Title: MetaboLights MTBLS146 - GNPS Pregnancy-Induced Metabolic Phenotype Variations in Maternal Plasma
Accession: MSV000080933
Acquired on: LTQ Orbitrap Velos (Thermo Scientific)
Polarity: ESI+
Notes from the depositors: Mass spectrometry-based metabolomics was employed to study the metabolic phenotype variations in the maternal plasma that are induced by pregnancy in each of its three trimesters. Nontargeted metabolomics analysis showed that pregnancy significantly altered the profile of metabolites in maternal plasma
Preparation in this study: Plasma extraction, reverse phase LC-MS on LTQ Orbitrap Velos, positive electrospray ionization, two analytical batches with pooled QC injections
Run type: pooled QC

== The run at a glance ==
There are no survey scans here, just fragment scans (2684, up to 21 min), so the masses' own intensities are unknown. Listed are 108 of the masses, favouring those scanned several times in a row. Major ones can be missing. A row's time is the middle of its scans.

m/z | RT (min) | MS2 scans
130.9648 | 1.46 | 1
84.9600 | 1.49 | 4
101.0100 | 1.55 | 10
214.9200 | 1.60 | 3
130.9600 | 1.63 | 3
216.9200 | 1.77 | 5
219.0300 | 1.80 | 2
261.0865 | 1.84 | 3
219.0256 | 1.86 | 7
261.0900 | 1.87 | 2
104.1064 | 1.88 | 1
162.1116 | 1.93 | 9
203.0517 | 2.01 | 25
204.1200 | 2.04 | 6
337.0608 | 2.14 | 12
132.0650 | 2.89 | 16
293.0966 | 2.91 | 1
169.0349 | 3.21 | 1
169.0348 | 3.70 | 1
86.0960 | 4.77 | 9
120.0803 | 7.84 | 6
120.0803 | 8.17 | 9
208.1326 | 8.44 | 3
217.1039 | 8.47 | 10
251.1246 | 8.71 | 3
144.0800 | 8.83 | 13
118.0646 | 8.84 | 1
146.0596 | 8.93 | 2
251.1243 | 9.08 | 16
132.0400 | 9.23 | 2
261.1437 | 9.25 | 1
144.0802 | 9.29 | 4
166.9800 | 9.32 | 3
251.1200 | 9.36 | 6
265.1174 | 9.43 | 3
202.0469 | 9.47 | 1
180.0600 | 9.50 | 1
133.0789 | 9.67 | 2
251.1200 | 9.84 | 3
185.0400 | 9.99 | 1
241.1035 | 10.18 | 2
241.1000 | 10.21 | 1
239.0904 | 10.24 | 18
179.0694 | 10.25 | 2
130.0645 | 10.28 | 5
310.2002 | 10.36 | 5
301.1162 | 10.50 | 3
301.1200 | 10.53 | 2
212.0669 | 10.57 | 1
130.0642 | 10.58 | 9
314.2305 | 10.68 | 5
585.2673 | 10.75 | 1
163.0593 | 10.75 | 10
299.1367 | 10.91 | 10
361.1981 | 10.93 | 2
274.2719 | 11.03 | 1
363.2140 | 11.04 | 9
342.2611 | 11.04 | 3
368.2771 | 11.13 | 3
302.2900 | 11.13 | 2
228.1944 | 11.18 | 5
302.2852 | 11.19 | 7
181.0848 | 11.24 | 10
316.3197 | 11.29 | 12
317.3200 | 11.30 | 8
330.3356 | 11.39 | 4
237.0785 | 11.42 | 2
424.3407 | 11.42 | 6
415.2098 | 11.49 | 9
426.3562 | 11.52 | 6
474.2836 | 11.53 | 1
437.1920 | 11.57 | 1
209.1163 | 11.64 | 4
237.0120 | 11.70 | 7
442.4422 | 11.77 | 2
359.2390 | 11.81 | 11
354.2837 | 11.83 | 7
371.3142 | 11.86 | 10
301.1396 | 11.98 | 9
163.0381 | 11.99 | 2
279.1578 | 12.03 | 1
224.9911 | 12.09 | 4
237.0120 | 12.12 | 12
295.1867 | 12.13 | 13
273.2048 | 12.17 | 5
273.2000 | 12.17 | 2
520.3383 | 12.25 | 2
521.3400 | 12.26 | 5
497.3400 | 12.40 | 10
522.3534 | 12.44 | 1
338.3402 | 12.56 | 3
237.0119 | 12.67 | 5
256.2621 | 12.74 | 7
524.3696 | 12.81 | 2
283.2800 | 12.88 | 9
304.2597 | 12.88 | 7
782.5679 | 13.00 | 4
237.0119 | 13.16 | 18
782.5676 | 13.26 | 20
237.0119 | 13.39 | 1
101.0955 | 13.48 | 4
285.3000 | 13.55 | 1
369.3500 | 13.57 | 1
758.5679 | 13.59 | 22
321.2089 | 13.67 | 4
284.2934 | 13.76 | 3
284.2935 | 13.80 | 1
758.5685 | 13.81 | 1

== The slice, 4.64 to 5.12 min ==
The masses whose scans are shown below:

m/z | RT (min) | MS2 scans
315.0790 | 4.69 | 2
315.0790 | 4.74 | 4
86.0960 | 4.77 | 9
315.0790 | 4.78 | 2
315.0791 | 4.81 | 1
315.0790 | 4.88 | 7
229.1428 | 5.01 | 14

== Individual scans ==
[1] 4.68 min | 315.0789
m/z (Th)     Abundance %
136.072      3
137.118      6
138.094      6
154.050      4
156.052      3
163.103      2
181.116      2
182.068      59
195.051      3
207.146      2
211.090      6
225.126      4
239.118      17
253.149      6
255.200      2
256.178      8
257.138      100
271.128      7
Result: Best ion formula, uncertain: C10H16N2NaO8+. This scan alone may not settle the call. Some main peaks are unassigned, so the spectrum may be mixed.

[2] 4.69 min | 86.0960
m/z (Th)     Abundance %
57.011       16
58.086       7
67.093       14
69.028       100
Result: Best ion formula, uncertain: C5H12N+. Some main peaks are unassigned, so the spectrum may be mixed.

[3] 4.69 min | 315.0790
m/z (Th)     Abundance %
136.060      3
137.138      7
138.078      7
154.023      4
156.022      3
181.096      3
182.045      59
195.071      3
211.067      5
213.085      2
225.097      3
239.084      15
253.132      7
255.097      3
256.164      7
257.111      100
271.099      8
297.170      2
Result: Best ion formula, uncertain: C10H16N2NaO8+. This scan alone may not settle the call. Some main peaks are unassigned, so the spectrum may be mixed.

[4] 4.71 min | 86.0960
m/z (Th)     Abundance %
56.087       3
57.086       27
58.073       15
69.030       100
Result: Best ion formula, uncertain: C5H12N+. Some main peaks are unassigned, so the spectrum may be mixed.

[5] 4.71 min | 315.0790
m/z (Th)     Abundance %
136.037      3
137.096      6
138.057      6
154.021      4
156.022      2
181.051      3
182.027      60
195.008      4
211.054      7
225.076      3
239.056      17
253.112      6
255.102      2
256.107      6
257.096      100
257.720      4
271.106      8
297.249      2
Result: Best ion formula, uncertain: C10H16N2NaO8+. This scan alone may not settle the call. Some main peaks are unassigned, so the spectrum may be mixed.

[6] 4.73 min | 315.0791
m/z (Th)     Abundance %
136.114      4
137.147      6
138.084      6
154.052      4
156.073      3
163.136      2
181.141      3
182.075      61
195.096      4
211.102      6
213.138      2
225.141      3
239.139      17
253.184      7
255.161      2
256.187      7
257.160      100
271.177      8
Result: Best ion formula, uncertain: C10H16N2NaO8+. This scan alone may not settle the call. Some main peaks are unassigned, so the spectrum may be mixed.

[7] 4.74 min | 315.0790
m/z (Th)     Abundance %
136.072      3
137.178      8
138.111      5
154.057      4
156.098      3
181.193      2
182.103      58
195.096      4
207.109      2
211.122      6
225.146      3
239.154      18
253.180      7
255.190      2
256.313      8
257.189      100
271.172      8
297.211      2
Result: Best ion formula, uncertain: C10H16N2NaO8+. This scan alone may not settle the call. Some main peaks are unassigned, so the spectrum may be mixed.

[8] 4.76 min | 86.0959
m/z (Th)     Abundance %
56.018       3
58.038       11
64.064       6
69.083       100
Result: Best ion formula, uncertain: C5H12N+. Some main peaks are unassigned, so the spectrum may be mixed.

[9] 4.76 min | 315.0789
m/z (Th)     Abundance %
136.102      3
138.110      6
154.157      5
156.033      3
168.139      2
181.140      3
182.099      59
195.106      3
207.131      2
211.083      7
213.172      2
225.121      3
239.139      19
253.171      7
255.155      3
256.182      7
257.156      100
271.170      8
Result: Best ion formula, uncertain: C10H16N2NaO8+. This scan alone may not settle the call. Some main peaks are unassigned, so the spectrum may be mixed.

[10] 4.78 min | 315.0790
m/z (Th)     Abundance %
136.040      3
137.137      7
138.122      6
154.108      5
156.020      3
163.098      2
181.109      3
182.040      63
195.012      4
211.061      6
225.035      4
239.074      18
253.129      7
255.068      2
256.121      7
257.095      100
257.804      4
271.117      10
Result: Best ion formula, uncertain: C10H16N2NaO8+. This scan alone may not settle the call. Some main peaks are unassigned, so the spectrum may be mixed.

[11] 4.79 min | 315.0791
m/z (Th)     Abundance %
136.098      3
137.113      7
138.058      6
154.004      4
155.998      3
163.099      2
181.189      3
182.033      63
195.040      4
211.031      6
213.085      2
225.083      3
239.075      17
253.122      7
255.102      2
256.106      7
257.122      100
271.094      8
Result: Best ion formula, uncertain: C10H16N2NaO8+. This scan alone may not settle the call. Some main peaks are unassigned, so the spectrum may be mixed.

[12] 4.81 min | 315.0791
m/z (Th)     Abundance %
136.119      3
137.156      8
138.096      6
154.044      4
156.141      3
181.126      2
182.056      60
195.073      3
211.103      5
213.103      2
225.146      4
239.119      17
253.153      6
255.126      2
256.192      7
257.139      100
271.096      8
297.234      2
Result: Best ion formula, uncertain: C10H16N2NaO8+. This scan alone may not settle the call. Some main peaks are unassigned, so the spectrum may be mixed.

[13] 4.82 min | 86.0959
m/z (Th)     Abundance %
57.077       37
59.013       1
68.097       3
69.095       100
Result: Best ion formula, uncertain: C5H12N+. This scan alone may not settle the call. Some main peaks are unassigned, so the spectrum may be mixed.

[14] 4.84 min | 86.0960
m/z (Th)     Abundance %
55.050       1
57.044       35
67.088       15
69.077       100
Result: Best ion formula, uncertain: C5H12N+. This scan alone may not settle the call. Some main peaks are unassigned, so the spectrum may be mixed.

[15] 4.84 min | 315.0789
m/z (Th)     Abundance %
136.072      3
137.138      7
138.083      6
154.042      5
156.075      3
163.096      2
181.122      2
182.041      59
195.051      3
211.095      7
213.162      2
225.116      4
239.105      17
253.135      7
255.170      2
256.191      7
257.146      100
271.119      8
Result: Best ion formula, uncertain: C10H16N2NaO8+. This scan alone may not settle the call. Some main peaks are unassigned, so the spectrum may be mixed.

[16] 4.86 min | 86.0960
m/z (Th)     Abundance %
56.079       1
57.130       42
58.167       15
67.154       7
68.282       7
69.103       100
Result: Best ion formula, uncertain: C5H12N+. This scan alone may not settle the call. Some main peaks are unassigned, so the spectrum may be mixed.

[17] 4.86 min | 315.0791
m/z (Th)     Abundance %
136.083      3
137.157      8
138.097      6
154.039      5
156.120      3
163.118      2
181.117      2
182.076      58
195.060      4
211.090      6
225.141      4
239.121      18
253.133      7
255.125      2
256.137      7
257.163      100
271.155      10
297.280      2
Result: Best ion formula, uncertain: C10H16N2NaO8+. This scan alone may not settle the call. Some main peaks are unassigned, so the spectrum may be mixed.

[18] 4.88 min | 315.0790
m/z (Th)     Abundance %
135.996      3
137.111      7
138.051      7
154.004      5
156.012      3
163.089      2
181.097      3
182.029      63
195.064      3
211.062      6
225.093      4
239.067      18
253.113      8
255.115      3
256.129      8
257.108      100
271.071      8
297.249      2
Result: Best ion formula, uncertain: C10H16N2NaO8+. This scan alone may not settle the call. Some main peaks are unassigned, so the spectrum may be mixed.

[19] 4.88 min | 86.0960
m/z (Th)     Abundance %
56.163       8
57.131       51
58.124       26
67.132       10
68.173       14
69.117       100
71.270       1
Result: Best ion formula, uncertain: C5H12N+. This scan alone may not settle the call. Some main peaks are unassigned, so the spectrum may be mixed.

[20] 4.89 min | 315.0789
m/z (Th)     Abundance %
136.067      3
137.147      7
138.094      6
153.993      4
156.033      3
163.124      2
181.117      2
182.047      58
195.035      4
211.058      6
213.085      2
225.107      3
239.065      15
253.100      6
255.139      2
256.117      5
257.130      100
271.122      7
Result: Best ion formula, uncertain: C10H16N2NaO8+. This scan alone may not settle the call. Some main peaks are unassigned, so the spectrum may be mixed.

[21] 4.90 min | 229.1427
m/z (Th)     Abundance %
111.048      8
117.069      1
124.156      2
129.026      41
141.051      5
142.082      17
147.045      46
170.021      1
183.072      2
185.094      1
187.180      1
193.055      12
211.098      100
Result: Best ion formula, uncertain: C12H21O4+. This scan alone may not settle the call. Some main peaks are unassigned, so the spectrum may be mixed.

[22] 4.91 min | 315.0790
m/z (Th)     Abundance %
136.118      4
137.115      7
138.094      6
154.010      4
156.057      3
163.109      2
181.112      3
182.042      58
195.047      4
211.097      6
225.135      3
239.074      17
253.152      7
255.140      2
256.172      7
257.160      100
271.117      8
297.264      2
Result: Best ion formula, uncertain: C10H16N2NaO8+. This scan alone may not settle the call. Some main peaks are unassigned, so the spectrum may be mixed.

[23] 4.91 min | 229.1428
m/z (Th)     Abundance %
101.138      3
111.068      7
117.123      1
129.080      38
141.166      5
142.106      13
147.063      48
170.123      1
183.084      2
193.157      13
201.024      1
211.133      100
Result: Likely formula C12H20O4 ([M+H]+, ion C12H21O4+). Some main peaks are unassigned, so the spectrum may be mixed.

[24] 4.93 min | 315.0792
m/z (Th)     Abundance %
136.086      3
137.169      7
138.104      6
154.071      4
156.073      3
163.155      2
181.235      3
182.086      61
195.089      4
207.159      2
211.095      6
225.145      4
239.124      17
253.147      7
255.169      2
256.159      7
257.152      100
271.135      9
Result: Best ion formula, uncertain: C10H16N2NaO8+. This scan alone may not settle the call. Some main peaks are unassigned, so the spectrum may be mixed.

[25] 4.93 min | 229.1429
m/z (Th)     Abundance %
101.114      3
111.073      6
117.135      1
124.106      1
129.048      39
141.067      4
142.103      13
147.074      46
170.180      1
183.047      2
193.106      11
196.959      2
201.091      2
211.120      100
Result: Best ion formula, uncertain: C12H21O4+. This scan alone may not settle the call. Some main peaks are unassigned, so the spectrum may be mixed.

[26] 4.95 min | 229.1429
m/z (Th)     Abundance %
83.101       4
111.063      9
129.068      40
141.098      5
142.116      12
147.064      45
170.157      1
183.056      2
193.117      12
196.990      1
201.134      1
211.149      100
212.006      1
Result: Best ion formula, uncertain: C12H21O4+. This scan alone may not settle the call. Some main peaks are unassigned, so the spectrum may be mixed.

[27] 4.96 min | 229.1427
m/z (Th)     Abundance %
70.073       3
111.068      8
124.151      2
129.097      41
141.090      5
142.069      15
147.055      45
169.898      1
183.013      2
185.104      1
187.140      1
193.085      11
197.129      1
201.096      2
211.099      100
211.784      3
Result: Best ion formula, uncertain: C12H21O4+. This scan alone may not settle the call. Some main peaks are unassigned, so the spectrum may be mixed.

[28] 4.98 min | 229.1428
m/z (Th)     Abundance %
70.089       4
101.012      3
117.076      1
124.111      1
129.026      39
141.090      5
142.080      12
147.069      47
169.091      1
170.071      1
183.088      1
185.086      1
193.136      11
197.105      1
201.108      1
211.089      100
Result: Composition C12H21O4+; not identified further. This scan alone may not settle the call. Some main peaks are unassigned, so the spectrum may be mixed.

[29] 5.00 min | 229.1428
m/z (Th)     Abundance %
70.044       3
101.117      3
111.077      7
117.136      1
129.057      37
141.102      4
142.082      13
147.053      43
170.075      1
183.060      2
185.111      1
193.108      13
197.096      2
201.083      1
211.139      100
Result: Best ion formula, uncertain: C12H21O4+. This scan alone may not settle the call. Some main peaks are unassigned, so the spectrum may be mixed.

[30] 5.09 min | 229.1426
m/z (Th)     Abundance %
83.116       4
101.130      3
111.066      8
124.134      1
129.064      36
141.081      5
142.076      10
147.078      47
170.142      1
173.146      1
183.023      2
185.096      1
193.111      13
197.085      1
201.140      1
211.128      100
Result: Likely formula C12H20O4 ([M+H]+, ion C12H21O4+). Some main peaks are unassigned, so the spectrum may be mixed.

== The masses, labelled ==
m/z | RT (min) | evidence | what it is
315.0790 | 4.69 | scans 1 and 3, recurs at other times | tentatively C10H16N2NaO8+ (the spectrum may be mixed) (perhaps background, or a peak's tail)
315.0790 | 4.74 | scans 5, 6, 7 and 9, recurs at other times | tentatively C10H16N2NaO8+ (the spectrum may be mixed) (perhaps background, or a peak's tail)
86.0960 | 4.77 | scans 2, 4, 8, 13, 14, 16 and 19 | tentatively C5H12N+ (the spectrum may be mixed)
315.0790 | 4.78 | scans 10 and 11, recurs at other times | tentatively C10H16N2NaO8+ (the spectrum may be mixed) (perhaps background, or a peak's tail)
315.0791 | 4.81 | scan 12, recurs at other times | tentatively C10H16N2NaO8+ (the spectrum may be mixed) (perhaps background, or a peak's tail)
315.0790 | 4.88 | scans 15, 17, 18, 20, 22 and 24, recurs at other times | tentatively C10H16N2NaO8+ (the spectrum may be mixed) (perhaps background, or a peak's tail)
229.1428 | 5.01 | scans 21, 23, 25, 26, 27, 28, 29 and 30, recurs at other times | probably C12H20O4 [M+H]+ (the spectrum may be mixed) (perhaps background, or a peak's tail)